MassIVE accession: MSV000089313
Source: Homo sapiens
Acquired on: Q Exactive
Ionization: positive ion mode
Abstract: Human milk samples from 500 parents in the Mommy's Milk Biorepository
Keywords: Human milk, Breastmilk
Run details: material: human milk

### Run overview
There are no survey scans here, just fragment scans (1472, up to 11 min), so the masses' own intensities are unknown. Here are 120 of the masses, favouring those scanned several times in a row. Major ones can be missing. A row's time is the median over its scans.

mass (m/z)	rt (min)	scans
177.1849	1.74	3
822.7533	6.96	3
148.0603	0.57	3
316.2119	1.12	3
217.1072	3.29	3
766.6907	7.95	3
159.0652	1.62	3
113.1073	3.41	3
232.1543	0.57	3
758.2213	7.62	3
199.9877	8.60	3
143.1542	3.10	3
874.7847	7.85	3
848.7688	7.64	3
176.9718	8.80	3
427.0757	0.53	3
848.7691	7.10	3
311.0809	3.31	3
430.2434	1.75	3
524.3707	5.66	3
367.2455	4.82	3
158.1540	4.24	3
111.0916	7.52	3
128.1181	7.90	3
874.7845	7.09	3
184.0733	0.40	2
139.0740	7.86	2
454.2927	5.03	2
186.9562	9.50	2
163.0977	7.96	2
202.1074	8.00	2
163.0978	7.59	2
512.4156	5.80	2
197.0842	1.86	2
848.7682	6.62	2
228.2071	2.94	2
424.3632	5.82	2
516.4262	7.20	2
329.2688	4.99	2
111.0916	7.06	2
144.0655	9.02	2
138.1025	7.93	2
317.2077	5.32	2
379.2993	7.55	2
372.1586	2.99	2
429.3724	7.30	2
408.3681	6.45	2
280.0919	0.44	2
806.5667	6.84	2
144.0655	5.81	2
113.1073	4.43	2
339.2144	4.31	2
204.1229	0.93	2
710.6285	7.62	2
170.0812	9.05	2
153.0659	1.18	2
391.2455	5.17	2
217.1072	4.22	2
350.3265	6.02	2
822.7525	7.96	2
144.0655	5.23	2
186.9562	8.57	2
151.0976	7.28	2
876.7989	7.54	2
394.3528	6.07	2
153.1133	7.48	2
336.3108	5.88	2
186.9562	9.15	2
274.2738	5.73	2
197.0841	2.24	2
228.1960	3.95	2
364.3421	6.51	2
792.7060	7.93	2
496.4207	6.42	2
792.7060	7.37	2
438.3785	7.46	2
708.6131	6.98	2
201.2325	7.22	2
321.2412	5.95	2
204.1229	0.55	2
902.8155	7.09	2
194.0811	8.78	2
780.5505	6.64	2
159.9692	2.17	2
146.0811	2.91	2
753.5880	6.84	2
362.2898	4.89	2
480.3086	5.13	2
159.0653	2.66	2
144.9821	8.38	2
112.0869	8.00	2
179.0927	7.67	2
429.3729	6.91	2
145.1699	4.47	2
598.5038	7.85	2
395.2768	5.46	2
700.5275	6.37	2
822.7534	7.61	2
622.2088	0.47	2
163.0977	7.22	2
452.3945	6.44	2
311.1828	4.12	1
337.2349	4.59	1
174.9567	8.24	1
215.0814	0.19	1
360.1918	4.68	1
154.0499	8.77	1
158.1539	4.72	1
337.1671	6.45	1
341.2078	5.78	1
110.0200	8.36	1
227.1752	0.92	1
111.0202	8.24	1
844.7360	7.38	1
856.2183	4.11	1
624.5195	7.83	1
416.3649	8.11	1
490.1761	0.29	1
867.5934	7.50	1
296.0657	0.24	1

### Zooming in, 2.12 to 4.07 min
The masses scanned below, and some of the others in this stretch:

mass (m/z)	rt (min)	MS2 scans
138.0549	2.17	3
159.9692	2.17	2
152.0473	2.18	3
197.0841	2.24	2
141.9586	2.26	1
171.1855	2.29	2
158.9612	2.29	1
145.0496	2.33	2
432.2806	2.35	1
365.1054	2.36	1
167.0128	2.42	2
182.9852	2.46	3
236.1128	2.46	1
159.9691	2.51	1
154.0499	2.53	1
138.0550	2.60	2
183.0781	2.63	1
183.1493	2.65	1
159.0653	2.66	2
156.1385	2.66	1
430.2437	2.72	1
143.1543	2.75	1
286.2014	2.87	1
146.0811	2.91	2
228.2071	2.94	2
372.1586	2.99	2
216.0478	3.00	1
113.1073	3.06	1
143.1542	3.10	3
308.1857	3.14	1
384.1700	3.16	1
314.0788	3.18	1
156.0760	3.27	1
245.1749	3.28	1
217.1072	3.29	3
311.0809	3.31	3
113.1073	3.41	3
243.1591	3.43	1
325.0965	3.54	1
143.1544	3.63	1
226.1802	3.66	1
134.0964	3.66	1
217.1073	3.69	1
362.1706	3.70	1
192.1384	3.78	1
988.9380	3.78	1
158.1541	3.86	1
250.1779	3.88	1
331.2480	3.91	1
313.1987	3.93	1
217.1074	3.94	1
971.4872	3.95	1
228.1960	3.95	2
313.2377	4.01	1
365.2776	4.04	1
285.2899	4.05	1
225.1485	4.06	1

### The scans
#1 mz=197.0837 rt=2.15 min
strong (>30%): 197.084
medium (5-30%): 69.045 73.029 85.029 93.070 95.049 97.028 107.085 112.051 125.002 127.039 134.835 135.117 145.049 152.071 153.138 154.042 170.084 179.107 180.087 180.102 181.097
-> Low-mass fragments fit 107.085 C8H11+, 93.070 C7H9+, 69.045 C3H5N2+. No formula scored well. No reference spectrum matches.

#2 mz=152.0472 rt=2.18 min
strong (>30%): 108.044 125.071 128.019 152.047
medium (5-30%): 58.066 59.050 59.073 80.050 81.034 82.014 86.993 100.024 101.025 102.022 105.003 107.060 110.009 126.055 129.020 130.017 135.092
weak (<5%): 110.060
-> Low-mass fragments fit 108.044 C6H6NO+, 81.034 C5H5O+, 80.050 C5H6N+, 59.050 C3H7O+, 58.066 C3H8N+. No formula scored well. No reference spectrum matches.

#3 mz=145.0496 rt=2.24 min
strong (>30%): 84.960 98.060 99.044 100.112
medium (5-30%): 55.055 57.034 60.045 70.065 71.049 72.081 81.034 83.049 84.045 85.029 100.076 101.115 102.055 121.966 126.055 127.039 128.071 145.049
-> Losses from the precursor: H2O to 127.039, CH2O2 to 99.044, C2H4O2 to 85.029, C2H2O3 to 71.049. Low-mass fragments fit 127.039 C6H7O3+, 99.044 C5H7O2+, 85.029 C4H5O2+, 84.045 C4H6NO+, 83.049 C5H7O+, 81.034 C5H5O+, 71.049 C4H7O+, 57.034 C3H5O+, 55.055 C4H7+. Commonly read as 84.045 (glutamate or glutamine fragment), though other structures fit. No formula scored well. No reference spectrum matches.

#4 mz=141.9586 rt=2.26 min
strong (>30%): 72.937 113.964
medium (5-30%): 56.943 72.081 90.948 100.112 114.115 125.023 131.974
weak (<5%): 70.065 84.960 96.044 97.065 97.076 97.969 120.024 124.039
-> Reads as inorganic or metal-containing ion. Confidence 0.80.

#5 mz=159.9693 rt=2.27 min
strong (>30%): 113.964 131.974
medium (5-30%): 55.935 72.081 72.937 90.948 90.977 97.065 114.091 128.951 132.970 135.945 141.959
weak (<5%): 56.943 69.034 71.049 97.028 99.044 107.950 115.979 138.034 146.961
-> Reads as inorganic or metal-containing ion. Confidence 0.80.

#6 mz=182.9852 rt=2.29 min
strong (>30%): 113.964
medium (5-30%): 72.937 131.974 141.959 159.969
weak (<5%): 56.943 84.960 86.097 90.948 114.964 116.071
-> Reads as inorganic or metal-containing ion. Confidence 0.80.

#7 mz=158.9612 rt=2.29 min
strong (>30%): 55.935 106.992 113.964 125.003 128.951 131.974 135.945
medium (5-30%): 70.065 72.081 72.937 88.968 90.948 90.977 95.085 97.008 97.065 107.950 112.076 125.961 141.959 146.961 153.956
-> Reads as inorganic or metal-containing ion. Confidence 0.80.

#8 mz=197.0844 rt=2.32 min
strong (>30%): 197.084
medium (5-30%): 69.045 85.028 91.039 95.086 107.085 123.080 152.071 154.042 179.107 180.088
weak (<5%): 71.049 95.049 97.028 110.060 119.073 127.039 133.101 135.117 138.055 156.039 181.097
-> Low-mass fragments fit 133.101 C10H13+, 107.085 C8H11+, 95.086 C7H11+, 91.039 C3H7O3+, 69.045 C3H5N2+. No formula scored well. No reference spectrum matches.

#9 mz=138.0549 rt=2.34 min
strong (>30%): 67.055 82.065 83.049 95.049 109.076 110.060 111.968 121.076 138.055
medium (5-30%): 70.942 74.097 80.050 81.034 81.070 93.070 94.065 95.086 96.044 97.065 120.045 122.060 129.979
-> Composition C7H8NO2+; not identified further.

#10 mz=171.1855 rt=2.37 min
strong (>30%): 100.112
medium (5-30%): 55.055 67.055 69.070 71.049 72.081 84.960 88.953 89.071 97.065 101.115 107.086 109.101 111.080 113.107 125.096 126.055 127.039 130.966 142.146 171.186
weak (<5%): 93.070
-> Likely formula C10H22N2 ([M+H]+, ion C10H23N2+). Confidence 0.90.
Peak formulas, by exact mass:
m/z 55.055 C4H7+
m/z 67.055 C5H7+
m/z 69.070 C5H9+
m/z 72.081 C4H10N+ (C6H13N lost)
m/z 93.070 C7H9+
m/z 100.112 C6H14N+ (C4H9N lost)
m/z 113.107 C6H13N2+ (C4H10 lost)
m/z 171.186 C10H23N2+ precursor

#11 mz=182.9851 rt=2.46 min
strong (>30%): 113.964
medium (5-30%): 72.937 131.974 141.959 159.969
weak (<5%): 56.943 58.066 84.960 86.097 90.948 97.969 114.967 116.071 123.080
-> Reads as inorganic or metal-containing ion. Confidence 0.80.

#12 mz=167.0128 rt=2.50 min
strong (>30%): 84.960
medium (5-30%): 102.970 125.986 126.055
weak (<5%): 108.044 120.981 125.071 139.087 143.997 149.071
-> Reads as calcium adduct ion (CaC5H7N2O2+). Confidence 0.65.

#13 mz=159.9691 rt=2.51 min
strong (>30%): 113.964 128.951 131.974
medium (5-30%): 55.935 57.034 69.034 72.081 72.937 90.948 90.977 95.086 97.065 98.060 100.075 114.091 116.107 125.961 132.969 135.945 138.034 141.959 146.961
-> Reads as inorganic or metal-containing ion. Confidence 0.80.

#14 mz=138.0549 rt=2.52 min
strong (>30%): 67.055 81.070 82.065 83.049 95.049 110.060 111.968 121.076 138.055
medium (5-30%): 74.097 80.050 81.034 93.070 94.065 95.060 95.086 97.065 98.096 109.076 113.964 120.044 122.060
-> Composition C7H8NO2+; not identified further.

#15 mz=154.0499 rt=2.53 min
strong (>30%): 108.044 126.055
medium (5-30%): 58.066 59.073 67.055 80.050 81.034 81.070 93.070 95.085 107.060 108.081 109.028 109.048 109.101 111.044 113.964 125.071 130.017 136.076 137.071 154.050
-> Losses from the precursor: CO to 126.055, CH2O2 to 108.044, C2H2O3 to 80.050. Ranked ion formulas (unconfirmed): C7H8NO3+ 0.94. The first would be C7H7NO3 as [M+H]+. Under C7H8NO3+: assigned ions: 126.055 C6H8NO2+, 111.044 C6H7O2+, 109.028 C6H5O2+, 108.044 C6H6NO+, 81.034 C5H5O+, 80.050 C5H6N+, 67.055 C5H7+. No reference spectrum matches.

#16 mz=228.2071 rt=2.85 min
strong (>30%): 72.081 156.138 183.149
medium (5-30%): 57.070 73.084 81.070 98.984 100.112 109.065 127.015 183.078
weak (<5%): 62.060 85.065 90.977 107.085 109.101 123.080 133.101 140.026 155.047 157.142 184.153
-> Composition C12H26N3O+; not identified further. Confidence 0.92.
Peak formulas, by exact mass:
m/z 57.070 C4H9+
m/z 72.081 C4H10N+
m/z 81.070 C6H9+
m/z 100.112 C6H14N+
m/z 109.065 C7H9O+
m/z 109.101 C8H13+
m/z 156.138 C9H18NO+ (C3H8N2 lost)
m/z 183.149 C10H19N2O+ (C2H7N lost)

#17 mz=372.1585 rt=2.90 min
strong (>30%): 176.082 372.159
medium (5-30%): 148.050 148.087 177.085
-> Trazodone, O=c1n(CCCN2CCN(c3cccc(Cl)c3)CC2)nc2ccccn12; C19H22ClN5O, [M+H]+. No standard was run. Confidence 1.00. Class: Diazinanes.
Peak formulas, by exact mass:
m/z 148.050 C7H6N3O+
m/z 148.087 C8H10N3+
m/z 176.082 C9H10N3O+
m/z 372.159 C19H23ClN5O+ precursor
Chance of each structure for C19H22ClN5O [M+H]+:
Trazodone, O=c1n(CCCN2CCN(c3cccc(Cl)c3)CC2)nc2ccccn12 (1.00)
other (0.00)

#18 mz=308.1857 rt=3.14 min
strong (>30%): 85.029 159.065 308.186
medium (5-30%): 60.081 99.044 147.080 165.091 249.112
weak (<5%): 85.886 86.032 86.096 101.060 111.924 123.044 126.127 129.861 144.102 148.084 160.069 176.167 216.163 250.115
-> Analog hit: Benzoyl-carnitine | C[N+](C)(C)CC(CC(=O)O)OC(=O)c1ccccc1 | [M]+ | delta +42.0470 | +C3H6. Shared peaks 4, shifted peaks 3. That gives C17H26NO4+. The scaffold is a hypothesis.
Peak formulas, by exact mass:
m/z 60.081 C3H10N+
m/z 85.029 C4H5O2+
m/z 123.044 C7H7O2+
m/z 144.102 C7H14NO2+
m/z 147.080 C10H11O+
m/z 165.091 C10H13O2+
m/z 249.112 C14H17O4+ (C3H9N lost)
m/z 308.186 C17H26NO4+ precursor

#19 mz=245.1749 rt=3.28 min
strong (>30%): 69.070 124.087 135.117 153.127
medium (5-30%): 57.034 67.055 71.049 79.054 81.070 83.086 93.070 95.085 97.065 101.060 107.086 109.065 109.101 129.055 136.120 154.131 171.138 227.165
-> Likely formula C13H24O4 ([M+H]+, ion C13H25O4+). Confidence 0.70.
Peak formulas, by exact mass:
m/z 57.034 C3H5O+
m/z 67.055 C5H7+
m/z 69.070 C5H9+
m/z 71.049 C4H7O+
m/z 79.054 C6H7+
m/z 81.070 C6H9+
m/z 83.086 C6H11+
m/z 93.070 C7H9+
m/z 95.085 C7H11+
m/z 97.065 C6H9O+
m/z 101.060 C5H9O2+
m/z 107.086 C8H11+
m/z 109.065 C7H9O+
m/z 109.101 C8H13+
m/z 129.055 C6H9O3+
m/z 135.117 C10H15+
m/z 153.127 C10H17O+ (C3H8O3 lost)
m/z 171.138 C10H19O2+ (C3H6O2 lost)
m/z 227.165 C13H23O3+ (H2O lost)

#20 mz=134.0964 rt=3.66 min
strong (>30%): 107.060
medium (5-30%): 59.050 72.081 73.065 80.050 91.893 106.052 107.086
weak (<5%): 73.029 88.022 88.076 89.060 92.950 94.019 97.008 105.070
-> Best ion formula, uncertain: C9H12N+. The call may need more than this one scan. Much of the strong signal is not assigned to this ion.

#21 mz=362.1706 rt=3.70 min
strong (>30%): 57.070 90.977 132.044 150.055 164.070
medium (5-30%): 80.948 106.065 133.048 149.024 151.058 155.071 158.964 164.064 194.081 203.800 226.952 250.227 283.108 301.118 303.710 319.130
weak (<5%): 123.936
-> Likely formula C18H20N2O5 ([M+NH4]+, ion C18H24N3O5+). Confidence 0.97. Class: Benzene and substituted derivatives.
Peak formulas, by exact mass:
m/z 57.070 C4H9+
m/z 106.065 C7H8N+
m/z 132.044 C8H6NO+
m/z 149.024 C8H5O3+
m/z 150.055 C8H8NO2+
m/z 155.071 C8H11O3+
m/z 164.070 C9H10NO2+
m/z 194.081 C10H12NO3+
m/z 283.108 C16H15N2O3+
m/z 301.118 C16H17N2O4+ (C2H7NO lost)
m/z 319.130 C16H19N2O5+ (C2H5N lost)
Chance of each structure for C18H20N2O5 [M+NH4]+:
COC(=O)Nc1ccc(Cc2ccc(NC(=O)OCCO)cc2)cc1 (in silico) (0.22)
other (0.78)

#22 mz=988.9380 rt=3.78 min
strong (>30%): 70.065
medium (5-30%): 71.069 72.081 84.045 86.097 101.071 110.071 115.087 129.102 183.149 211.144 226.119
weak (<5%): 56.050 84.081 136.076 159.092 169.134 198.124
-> Low-mass fragments fit 129.102 C6H13N2O+, 115.087 C5H11N2O+, 110.071 C5H8N3+, 101.071 C4H9N2O+, 86.097 C5H12N+, 84.045 C4H6NO+, 72.081 C4H10N+, 70.065 C4H8N+. Commonly read as 86.097 (leucine or isoleucine immonium), 84.045 (glutamate or glutamine fragment), 70.065 (proline immonium), though other structures fit. No formula scored well. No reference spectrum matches.

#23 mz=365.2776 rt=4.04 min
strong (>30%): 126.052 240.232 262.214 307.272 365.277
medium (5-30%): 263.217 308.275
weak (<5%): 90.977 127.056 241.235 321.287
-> [M+Na]+ of C19H38N2O3: Lauramidopropyl betaine, CCCCCCCCCCCC(=O)NCCC[N+](C)(C)CC(=O)[O-], or an isomer much like it. Confidence 0.93. Class: Carboxylic acids and derivatives.
Peak formulas, by exact mass:
m/z 126.052 C4H9NNaO2+
m/z 240.232 C15H30NO+
m/z 262.214 C15H29NNaO+
m/z 307.272 C17H36N2NaO+ (C2H2O2 lost)
m/z 365.277 C19H38N2NaO3+ precursor

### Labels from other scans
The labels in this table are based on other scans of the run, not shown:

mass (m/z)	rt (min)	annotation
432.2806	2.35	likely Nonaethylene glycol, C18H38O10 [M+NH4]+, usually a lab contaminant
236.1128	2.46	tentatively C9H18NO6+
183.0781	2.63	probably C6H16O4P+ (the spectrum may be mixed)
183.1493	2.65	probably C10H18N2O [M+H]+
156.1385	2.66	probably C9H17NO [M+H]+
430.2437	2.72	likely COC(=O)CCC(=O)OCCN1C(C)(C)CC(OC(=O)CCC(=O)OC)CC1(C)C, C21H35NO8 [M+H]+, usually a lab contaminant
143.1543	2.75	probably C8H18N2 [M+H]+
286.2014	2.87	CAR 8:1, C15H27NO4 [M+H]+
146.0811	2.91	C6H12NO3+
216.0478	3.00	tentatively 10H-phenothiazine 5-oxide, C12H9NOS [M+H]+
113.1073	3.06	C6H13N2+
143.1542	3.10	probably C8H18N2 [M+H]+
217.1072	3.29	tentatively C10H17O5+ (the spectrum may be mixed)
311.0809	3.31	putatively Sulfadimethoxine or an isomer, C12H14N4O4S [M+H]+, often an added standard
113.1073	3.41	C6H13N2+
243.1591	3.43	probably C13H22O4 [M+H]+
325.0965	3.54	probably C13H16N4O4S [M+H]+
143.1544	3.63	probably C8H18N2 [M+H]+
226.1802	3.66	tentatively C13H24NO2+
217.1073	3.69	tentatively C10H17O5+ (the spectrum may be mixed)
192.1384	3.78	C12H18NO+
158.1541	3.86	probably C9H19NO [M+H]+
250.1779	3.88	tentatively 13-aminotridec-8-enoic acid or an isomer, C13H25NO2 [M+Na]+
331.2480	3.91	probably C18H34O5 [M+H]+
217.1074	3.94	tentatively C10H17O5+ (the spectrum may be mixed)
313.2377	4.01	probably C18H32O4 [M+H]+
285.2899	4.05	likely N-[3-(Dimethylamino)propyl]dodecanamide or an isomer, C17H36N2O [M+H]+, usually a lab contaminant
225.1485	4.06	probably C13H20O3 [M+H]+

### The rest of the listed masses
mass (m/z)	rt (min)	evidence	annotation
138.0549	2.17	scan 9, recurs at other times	probably C7H8NO2+ (perhaps background, or a peak's tail)
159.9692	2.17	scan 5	probably an inorganic or metal-containing ion
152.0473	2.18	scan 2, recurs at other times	no label (perhaps background, or a peak's tail)
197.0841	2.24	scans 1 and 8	no label
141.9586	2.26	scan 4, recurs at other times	probably an inorganic or metal-containing ion (perhaps background, or a peak's tail)
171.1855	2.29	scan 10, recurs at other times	probably C10H22N2 [M+H]+ (perhaps background, or a peak's tail)
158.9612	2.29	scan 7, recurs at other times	probably an inorganic or metal-containing ion (perhaps background, or a peak's tail)
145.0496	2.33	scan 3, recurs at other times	no label (perhaps background, or a peak's tail)
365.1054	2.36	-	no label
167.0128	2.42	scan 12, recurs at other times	probably a calcium adduct ion (perhaps background, or a peak's tail)
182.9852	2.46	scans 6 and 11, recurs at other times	probably an inorganic or metal-containing ion (perhaps background, or a peak's tail)
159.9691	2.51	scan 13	probably an inorganic or metal-containing ion
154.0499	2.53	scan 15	no label
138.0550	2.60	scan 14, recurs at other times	probably C7H8NO2+ (perhaps background, or a peak's tail)
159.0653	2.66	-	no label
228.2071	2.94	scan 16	C12H26N3O+
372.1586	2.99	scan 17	Trazodone, C19H22ClN5O [M+H]+
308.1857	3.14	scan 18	C17H26NO4+
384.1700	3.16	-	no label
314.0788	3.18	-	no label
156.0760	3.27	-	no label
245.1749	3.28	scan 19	probably C13H24O4 [M+H]+
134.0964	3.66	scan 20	tentatively C9H12N+ (the spectrum may be mixed)
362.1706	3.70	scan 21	probably C18H20N2O5 [M+NH4]+
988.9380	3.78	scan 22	no label
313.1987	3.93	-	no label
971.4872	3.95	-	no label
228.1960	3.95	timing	probably [M+H]+ of the molecule that gives 250.1779 (tentatively 13-aminotridec-8-enoic acid or an isomer)
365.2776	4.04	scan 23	Lauramidopropyl betaine or an isomer, C19H38N2O3 [M+Na]+, usually a lab contaminant

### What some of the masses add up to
- At 3.88 min, 2 masses probably come from one molecule, tentatively 13-aminotridec-8-enoic acid or an isomer (C13H25NO2): 250.1779 [M+Na]+ and 228.1960 [M+H]+.